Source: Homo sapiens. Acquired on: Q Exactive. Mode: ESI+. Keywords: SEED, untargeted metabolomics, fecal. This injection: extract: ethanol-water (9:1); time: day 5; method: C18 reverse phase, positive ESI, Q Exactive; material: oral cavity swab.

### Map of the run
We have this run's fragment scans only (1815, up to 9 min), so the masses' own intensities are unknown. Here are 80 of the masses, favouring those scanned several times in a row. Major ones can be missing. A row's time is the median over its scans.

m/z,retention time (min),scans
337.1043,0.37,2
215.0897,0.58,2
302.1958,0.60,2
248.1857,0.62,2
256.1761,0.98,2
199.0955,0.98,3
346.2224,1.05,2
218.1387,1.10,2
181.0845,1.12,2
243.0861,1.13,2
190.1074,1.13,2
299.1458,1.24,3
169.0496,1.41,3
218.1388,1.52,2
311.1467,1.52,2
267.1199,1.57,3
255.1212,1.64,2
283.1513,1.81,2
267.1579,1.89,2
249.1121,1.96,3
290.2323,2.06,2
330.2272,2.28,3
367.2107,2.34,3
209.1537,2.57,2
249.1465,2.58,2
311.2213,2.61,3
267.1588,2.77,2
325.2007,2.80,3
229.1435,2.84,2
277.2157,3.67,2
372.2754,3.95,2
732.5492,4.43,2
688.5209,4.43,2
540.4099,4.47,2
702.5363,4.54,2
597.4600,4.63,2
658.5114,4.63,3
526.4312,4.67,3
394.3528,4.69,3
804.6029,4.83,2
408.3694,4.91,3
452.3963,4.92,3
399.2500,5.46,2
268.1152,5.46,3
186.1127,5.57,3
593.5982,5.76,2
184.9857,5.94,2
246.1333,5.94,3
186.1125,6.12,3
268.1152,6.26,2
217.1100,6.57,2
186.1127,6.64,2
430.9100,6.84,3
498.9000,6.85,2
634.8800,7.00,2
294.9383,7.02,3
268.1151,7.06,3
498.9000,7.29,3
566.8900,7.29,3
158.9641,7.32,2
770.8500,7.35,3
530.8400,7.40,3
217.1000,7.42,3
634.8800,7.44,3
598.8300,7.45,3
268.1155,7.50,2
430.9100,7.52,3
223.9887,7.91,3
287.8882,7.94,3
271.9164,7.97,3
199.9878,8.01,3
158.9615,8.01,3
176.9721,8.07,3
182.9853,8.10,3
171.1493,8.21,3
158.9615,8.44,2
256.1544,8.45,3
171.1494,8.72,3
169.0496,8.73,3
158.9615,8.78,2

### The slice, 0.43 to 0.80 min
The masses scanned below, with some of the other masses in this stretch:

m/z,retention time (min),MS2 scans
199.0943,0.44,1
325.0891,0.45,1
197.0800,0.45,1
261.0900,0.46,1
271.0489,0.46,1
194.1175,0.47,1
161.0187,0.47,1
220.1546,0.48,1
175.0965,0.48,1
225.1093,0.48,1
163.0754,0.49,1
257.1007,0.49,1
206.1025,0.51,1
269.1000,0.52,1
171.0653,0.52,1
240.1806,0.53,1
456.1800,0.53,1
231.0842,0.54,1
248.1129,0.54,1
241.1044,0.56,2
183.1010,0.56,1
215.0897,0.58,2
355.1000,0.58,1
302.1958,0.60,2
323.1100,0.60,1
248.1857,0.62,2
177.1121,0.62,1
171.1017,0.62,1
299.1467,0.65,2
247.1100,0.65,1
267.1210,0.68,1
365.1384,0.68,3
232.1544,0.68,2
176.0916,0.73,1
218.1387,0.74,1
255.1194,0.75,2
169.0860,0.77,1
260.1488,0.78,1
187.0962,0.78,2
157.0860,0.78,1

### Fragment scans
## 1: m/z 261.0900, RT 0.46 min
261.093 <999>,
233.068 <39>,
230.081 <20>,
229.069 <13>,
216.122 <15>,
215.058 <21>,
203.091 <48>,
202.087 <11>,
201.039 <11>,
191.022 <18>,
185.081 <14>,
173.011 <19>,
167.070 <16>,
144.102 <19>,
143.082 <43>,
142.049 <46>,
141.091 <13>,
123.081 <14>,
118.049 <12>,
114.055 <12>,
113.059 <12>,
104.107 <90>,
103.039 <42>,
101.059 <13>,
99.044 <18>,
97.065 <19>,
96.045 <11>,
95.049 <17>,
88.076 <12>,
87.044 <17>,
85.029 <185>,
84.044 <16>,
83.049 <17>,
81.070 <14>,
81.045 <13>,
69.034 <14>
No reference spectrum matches. Formula candidates: C10H17N2O4S+ 0.27. Fragments with one fitting formula: 142.049 C6H8NO3+, 118.049 C4H8NO3+, 114.055 C5H8NO2+, 104.107 C5H14NO+, 103.039 C4H7O3+, 88.076 C4H10NO+, 87.044 C4H7O2+, 85.029 C4H5O2+, 84.044 C4H6NO+, 81.070 C6H9+, 81.045 C4H5N2+, 69.034 C4H5O+. Commonly read as 104.107 (choline), though other structures fit.

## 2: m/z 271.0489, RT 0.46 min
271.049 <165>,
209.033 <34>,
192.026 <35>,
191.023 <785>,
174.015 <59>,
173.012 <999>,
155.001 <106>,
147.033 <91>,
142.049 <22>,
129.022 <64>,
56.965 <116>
Likely metal adduct ion.

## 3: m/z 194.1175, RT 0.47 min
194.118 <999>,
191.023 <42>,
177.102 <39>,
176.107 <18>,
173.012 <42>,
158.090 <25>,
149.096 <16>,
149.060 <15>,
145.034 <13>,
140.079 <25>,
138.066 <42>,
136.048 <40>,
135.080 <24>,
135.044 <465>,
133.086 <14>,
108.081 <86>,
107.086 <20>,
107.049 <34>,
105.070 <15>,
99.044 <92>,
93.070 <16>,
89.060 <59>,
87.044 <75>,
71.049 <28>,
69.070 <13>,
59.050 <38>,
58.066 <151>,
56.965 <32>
C11H16NO2+; most likely C11H15NO2 as [M+H]+. No structure assigned.
Annotated peaks: 58.066: C3H8N+ loss of C8H8O2 | 59.050: C3H7O+ loss of C8H9NO | 71.049: C4H7O+ loss of C7H9NO | 87.044: C4H7O2+ loss of C7H9N | 99.044: C5H7O2+ loss of C6H9N | 107.049: C7H7O+ loss of C4H9NO | 107.086: C8H11+ loss of C3H5NO2 | 108.081: C7H10N+ loss of C4H6O2 | 135.044: C8H7O2+ loss of C3H9N | 135.080: C9H11O+ loss of C2H5NO | 194.118: C11H16NO2+ (precursor)

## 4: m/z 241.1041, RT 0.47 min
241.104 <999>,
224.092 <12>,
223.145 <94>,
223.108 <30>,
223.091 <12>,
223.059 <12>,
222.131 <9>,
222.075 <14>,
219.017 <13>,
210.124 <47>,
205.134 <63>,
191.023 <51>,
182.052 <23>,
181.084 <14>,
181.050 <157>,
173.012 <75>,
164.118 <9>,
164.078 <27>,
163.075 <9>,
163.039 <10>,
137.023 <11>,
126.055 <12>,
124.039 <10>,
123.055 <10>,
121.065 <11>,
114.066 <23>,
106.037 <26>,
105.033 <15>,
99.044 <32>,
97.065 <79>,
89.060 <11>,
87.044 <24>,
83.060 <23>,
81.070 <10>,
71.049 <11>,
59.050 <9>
Ion formula probably C10H18NaO5+. This ion alone may not settle the call.

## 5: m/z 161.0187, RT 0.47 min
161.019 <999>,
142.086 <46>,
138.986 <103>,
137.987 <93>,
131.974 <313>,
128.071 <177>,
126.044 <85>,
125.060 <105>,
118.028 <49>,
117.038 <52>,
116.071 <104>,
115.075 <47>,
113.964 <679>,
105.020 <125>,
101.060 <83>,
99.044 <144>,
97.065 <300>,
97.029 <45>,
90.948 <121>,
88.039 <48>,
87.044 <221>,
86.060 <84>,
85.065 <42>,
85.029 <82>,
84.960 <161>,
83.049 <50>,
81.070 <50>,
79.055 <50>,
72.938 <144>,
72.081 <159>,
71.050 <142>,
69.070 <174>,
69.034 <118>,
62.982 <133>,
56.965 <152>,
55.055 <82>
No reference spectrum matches. No confident formula.

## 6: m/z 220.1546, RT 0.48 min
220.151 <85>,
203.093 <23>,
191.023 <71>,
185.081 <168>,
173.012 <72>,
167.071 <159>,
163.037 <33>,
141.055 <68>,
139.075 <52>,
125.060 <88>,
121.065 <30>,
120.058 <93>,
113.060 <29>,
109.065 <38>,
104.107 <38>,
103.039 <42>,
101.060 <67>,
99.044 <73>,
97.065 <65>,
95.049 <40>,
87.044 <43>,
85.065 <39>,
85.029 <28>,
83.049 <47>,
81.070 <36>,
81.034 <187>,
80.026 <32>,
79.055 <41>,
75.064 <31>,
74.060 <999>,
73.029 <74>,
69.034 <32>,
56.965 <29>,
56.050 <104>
Ion formula probably C10H22NO4+.
Annotated peaks: 56.050: C3H6N+ loss of C7H16O4 | 73.029: C3H5O2+ loss of C7H17NO2 | 74.060: C3H8NO+ loss of C7H14O3 | 79.055: C6H7+ | 81.034: C5H5O+ | 83.049: C5H7O+ | 87.044: C4H7O2+ loss of C6H15NO2 | 97.065: C6H9O+ | 99.044: C5H7O2+ | 101.060: C5H9O2+ loss of C5H13NO2 | 103.039: C4H7O3+ loss of C6H15NO | 125.060: C7H9O2+ | 139.075: C8H11O2+

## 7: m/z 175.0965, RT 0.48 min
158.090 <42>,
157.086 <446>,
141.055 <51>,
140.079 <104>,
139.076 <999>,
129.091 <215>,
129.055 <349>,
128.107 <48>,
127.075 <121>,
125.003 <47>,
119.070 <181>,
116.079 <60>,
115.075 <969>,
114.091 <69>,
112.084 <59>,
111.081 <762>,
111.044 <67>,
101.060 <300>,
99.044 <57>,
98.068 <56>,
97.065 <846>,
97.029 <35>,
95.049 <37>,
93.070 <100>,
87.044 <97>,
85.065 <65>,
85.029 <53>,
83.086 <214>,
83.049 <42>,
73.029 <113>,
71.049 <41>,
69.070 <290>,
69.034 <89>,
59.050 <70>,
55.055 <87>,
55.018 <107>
Ion formula C8H15O4+; adduct and structure open.
Annotated peaks: 55.018: C3H3O+ loss of C5H12O3 | 55.055: C4H7+ loss of C4H8O4 | 59.050: C3H7O+ loss of C5H8O3 | 69.034: C4H5O+ loss of C4H10O3 | 69.070: C5H9+ loss of C3H6O4 | 71.049: C4H7O+ loss of C4H8O3 | 73.029: C3H5O2+ loss of C5H10O2 | 83.049: C5H7O+ loss of C3H8O3 | 83.086: C6H11+ loss of C2H4O4 | 85.029: C4H5O2+ loss of C4H10O2 | 85.065: C5H9O+ loss of C3H6O3 | 87.044: C4H7O2+ loss of C4H8O2 | 93.070: C7H9+ | 97.065: C6H9O+ loss of C2H6O3 | 99.044: C5H7O2+ loss of C3H8O2 | 101.060: C5H9O2+ loss of C3H6O2 | 111.044: C6H7O2+ | 111.081: C7H11O+ loss of CH2O2 + H2O | 115.075: C6H11O2+ loss of C2H4O2 | 119.070: C5H11O3+ loss of C3H4O | 127.075: C7H11O2+ loss of CH4O2 | 129.055: C6H9O3+ loss of C2H6O | 129.091: C7H13O2+ loss of CH2O2 | 139.076: C8H11O2+ loss of 2 H2O | 141.055: C7H9O3+ | 157.086: C8H13O3+ loss of H2O

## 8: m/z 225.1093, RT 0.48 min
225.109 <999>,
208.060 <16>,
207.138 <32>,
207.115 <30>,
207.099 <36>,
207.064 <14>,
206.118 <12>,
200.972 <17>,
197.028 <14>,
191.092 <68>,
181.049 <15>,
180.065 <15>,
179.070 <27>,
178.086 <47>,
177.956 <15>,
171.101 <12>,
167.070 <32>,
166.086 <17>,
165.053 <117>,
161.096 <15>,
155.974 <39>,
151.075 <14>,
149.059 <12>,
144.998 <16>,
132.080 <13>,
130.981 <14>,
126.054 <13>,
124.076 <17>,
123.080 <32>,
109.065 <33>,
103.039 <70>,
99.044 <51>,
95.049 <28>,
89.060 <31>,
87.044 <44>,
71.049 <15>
C10H18NaO4+; most likely C10H18O4 as [M+Na]+. No structure assigned.

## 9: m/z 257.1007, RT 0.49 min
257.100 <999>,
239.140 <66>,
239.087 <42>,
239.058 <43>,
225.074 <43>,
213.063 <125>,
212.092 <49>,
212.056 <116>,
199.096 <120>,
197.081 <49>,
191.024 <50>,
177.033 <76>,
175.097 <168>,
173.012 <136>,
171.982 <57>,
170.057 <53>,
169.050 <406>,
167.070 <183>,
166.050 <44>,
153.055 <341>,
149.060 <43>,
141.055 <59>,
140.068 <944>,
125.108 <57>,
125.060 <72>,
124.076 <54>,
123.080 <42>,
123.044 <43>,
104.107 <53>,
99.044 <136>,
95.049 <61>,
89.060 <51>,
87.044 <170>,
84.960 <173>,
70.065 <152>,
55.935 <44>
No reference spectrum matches. No confident formula. Fragments with one fitting formula: 141.055 C7H9O3+, 125.108 C7H13N2+, 104.107 C5H14NO+, 89.060 C4H9O2+, 87.044 C4H7O2+, 70.065 C4H8N+. Commonly read as 70.065 (proline immonium), though other structures fit.

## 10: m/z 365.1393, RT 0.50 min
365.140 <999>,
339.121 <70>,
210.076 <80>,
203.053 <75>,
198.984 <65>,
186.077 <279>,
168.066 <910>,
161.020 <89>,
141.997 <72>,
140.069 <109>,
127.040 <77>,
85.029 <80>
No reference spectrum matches. No confident formula. Fragments with one fitting formula: 127.040 C6H7O3+, 85.029 C4H5O2+.

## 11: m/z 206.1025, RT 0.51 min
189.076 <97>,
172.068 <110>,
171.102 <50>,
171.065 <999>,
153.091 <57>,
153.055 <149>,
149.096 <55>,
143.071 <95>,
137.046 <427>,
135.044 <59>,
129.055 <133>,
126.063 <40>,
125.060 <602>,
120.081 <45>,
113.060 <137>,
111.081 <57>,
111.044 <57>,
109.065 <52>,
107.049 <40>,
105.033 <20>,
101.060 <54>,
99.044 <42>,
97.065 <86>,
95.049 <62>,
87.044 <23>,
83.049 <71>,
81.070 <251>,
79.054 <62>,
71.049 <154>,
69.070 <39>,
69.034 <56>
C8H16NO5+; most likely C8H12O5 as [M+NH4]+. No structure assigned.
Annotated peaks: 69.034: C4H5O+ loss of C4H11NO4 | 71.049: C4H7O+ loss of C4H9NO4 | 79.054: C6H7+ | 81.070: C6H9+ loss of C2H7NO5 | 83.049: C5H7O+ loss of C3H9NO4 | 95.049: C6H7O+ | 97.065: C6H9O+ loss of C2H7NO4 | 99.044: C5H7O2+ loss of C3H9NO3 | 101.060: C5H9O2+ loss of C3H7NO3 | 107.049: C7H7O+ | 109.065: C7H9O+ | 111.044: C6H7O2+ | 111.081: C7H11O+ loss of CH5NO4 | 113.060: C6H9O2+ loss of C2H7NO3 | 125.060: C7H9O2+ | 129.055: C6H9O3+ loss of C2H7NO2 | 135.044: C8H7O2+ | 143.071: C7H11O3+ loss of CH5NO2 | 153.055: C8H9O3+ loss of 2 H2O + NH3 | 171.065: C8H11O4+ loss of H2O + NH3 | 189.076: C8H13O5+ loss of NH3

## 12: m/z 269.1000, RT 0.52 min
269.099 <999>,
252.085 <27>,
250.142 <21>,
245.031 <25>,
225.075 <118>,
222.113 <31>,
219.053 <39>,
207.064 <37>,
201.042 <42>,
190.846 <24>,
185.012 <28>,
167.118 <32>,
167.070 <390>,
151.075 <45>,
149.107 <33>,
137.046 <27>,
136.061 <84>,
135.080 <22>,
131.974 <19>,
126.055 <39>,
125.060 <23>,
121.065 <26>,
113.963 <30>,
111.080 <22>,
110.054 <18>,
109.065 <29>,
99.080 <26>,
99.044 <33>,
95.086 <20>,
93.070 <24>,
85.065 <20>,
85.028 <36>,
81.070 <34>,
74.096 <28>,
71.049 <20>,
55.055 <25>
Ion formula probably C11H18NaO6+. A better scan would help confirm this.
Annotated peaks: 55.055: C4H7+ | 71.049: C4H7O+ loss of C7H11NaO5 | 81.070: C6H9+ loss of C5H9NaO6 | 85.028: C4H5O2+ loss of C7H13NaO4 | 85.065: C5H9O+ loss of C6H9NaO5 | 93.070: C7H9+ loss of C4H9NaO6 | 95.086: C7H11+ loss of C4H7NaO6 | 99.044: C5H7O2+ loss of C6H11NaO4 | 99.080: C6H11O+ loss of C5H7NaO5 | 109.065: C7H9O+ loss of C4H9NaO5 | 111.080: C7H11O+ loss of C4H7NaO5 | 121.065: C8H9O+ | 125.060: C7H9O2+ loss of C4H9NaO4 | 135.080: C9H11O+ | 137.046: C4H9O5+ loss of C7H9NaO | 151.075: C9H11O2+ | 167.070: C9H11O3+ | 269.099: C11H18NaO6+ (precursor)

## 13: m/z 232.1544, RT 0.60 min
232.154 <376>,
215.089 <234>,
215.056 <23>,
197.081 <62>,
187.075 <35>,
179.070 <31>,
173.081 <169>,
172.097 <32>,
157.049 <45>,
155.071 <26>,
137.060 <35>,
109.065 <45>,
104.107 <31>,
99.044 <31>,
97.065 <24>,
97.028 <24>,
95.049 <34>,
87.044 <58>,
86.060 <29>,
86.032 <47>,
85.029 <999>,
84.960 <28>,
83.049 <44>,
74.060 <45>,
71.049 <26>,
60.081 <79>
Lipid: CAR 4:0 (C11H21NO4, [M+H]+). The spectrum gives chain length, not branching or attachment site.
Annotated peaks: 60.081: C3H10N+ loss of C8H12O4 | 74.060: C3H8NO+ loss of C8H14O3 | 83.049: C5H7O+ loss of C6H15NO3 | 85.029: C4H5O2+ loss of C7H17NO2 | 87.044: C4H7O2+ loss of C7H15NO2 | 109.065: C7H9O+ | 173.081: C8H13O4+ loss of C3H9N | 232.154: C11H22NO4+ (precursor)

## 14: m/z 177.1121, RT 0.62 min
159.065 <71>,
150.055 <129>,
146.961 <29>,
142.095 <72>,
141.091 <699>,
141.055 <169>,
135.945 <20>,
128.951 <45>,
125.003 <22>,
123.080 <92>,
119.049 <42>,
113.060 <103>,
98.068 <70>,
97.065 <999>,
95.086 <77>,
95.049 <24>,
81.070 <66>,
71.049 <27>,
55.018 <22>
C8H17O4+; most likely C8H16O4 as [M+H]+. No structure assigned.
Annotated peaks: 81.070: C6H9+ | 95.086: C7H11+ | 97.065: C6H9O+ | 113.060: C6H9O2+ | 123.080: C8H11O+ loss of 3 H2O | 141.091: C8H13O2+ loss of 2 H2O

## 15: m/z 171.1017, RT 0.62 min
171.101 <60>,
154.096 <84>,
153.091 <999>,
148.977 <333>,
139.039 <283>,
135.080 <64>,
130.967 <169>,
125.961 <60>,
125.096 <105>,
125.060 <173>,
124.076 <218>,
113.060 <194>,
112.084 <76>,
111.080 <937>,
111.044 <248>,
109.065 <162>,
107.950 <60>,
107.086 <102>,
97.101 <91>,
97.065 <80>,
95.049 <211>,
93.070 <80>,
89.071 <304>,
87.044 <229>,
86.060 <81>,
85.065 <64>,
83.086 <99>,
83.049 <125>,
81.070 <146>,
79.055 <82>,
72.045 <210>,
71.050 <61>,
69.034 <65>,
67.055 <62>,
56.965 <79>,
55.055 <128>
C9H15O3+; most likely C9H14O3 as [M+H]+. No structure assigned.
Annotated peaks: 55.055: C4H7+ loss of C5H8O3 | 67.055: C5H7+ loss of C4H8O3 | 69.034: C4H5O+ loss of C5H10O2 | 71.050: C4H7O+ loss of C5H8O2 | 79.055: C6H7+ loss of C3H8O3 | 81.070: C6H9+ loss of C3H6O3 | 83.049: C5H7O+ loss of C4H8O2 | 83.086: C6H11+ loss of C3H4O3 | 85.065: C5H9O+ loss of C4H6O2 | 87.044: C4H7O2+ loss of C5H8O | 93.070: C7H9+ loss of C2H6O3 | 95.049: C6H7O+ loss of C3H8O2 | 97.065: C6H9O+ loss of C3H6O2 | 97.101: C7H13+ loss of C2H2O3 | 107.086: C8H11+ loss of CH2O2 + H2O | 109.065: C7H9O+ loss of C2H6O2 | 111.044: C6H7O2+ loss of C3H8O | 111.080: C7H11O+ loss of C2H4O2 | 113.060: C6H9O2+ loss of C3H6O | 125.060: C7H9O2+ loss of C2H6O | 125.096: C8H13O+ loss of CH2O2 | 135.080: C9H11O+ loss of 2 H2O | 153.091: C9H13O2+ loss of H2O | 171.101: C9H15O3+ (precursor)

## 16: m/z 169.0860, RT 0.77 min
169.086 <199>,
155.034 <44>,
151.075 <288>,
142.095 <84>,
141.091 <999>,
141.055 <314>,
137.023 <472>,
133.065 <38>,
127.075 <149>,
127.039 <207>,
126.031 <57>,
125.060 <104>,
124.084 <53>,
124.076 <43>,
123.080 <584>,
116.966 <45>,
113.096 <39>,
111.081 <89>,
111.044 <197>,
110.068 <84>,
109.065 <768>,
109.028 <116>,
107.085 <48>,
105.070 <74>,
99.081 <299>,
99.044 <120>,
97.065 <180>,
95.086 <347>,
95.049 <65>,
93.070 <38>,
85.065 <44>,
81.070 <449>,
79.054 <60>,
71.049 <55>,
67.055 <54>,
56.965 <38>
Ion formula C9H13O3+; adduct and structure open.
Annotated peaks: 67.055: C5H7+ loss of C4H6O3 | 71.049: C4H7O+ loss of C5H6O2 | 79.054: C6H7+ loss of C3H6O3 | 81.070: C6H9+ loss of C3H4O3 | 85.065: C5H9O+ loss of C4H4O2 | 95.049: C6H7O+ loss of C3H6O2 | 95.086: C7H11+ loss of C2H2O3 | 97.065: C6H9O+ loss of C3H4O2 | 99.044: C5H7O2+ loss of C4H6O | 99.081: C6H11O+ loss of C3H2O2 | 105.070: C8H9+ loss of CH2O2 + H2O | 107.085: C8H11+ loss of CH2O3 | 109.028: C6H5O2+ loss of C3H8O | 109.065: C7H9O+ loss of C2H4O2 | 111.044: C6H7O2+ loss of C3H6O | 111.081: C7H11O+ loss of C2H2O2 | 123.080: C8H11O+ loss of CH2O2 | 125.060: C7H9O2+ loss of C2H4O | 127.039: C6H7O3+ loss of C3H6 | 127.075: C7H11O2+ loss of C2H2O | 141.055: C7H9O3+ loss of C2H4 | 141.091: C8H13O2+ loss of CO | 151.075: C9H11O2+ loss of H2O | 169.086: C9H13O3+ (precursor)

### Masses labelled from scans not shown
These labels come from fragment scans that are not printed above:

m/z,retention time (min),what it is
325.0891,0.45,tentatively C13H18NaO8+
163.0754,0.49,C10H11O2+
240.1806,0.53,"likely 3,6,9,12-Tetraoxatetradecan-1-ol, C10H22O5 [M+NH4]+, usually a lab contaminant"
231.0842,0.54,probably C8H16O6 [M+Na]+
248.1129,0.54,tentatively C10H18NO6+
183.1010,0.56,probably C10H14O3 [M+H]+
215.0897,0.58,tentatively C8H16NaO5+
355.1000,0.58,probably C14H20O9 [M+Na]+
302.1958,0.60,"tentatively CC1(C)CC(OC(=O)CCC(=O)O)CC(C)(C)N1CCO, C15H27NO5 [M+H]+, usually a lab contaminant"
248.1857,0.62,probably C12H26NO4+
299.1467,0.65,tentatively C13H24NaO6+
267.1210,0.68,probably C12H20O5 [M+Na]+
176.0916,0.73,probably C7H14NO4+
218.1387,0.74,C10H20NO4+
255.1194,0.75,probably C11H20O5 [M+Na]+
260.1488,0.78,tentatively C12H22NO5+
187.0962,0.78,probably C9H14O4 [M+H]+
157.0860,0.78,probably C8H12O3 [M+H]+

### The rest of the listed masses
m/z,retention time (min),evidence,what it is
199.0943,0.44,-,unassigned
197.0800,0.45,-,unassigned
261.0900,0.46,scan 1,unassigned
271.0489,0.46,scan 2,probably a metal adduct ion
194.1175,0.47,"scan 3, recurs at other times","probably C11H15NO2 [M+H]+ (perhaps background, or a peak's tail)"
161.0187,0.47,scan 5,unassigned
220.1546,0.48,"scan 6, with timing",probably [M+NH4]+ of the molecule that gives 225.1093 (C10H18O4)
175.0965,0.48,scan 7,C8H15O4+
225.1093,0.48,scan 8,probably C10H18O4 [M+Na]+
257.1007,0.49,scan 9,unassigned
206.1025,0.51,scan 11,probably C8H12O5 [M+NH4]+
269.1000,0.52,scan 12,tentatively C11H18NaO6+
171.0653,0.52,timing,probably [M+H-H2O]+ of the molecule that gives 206.1025 (C8H12O5)
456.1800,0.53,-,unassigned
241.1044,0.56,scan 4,tentatively C10H18NaO5+
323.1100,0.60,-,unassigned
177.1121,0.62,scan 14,probably C8H16O4 [M+H]+
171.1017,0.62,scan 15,probably C9H14O3 [M+H]+
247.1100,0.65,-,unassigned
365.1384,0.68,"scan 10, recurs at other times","unassigned (perhaps background, or a peak's tail)"
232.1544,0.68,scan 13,"CAR 4:0, C11H21NO4 [M+H]+"
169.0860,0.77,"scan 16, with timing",probably [M+H-H2O]+ of the molecule that gives 187.0962 (C9H14O4)

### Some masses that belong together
- At 0.48 min, 2 masses probably come from one molecule, C10H18O4: 225.1093 [M+Na]+ and 220.1546 [M+NH4]+.
- At 0.51 min, 2 masses probably come from one molecule, C8H12O5: 206.1025 [M+NH4]+ and 171.0653 [M+H-H2O]+.
- At 0.78 min, 2 masses probably come from one molecule, C9H14O4: 187.0962 [M+H]+ and 169.0860 [M+H-H2O]+.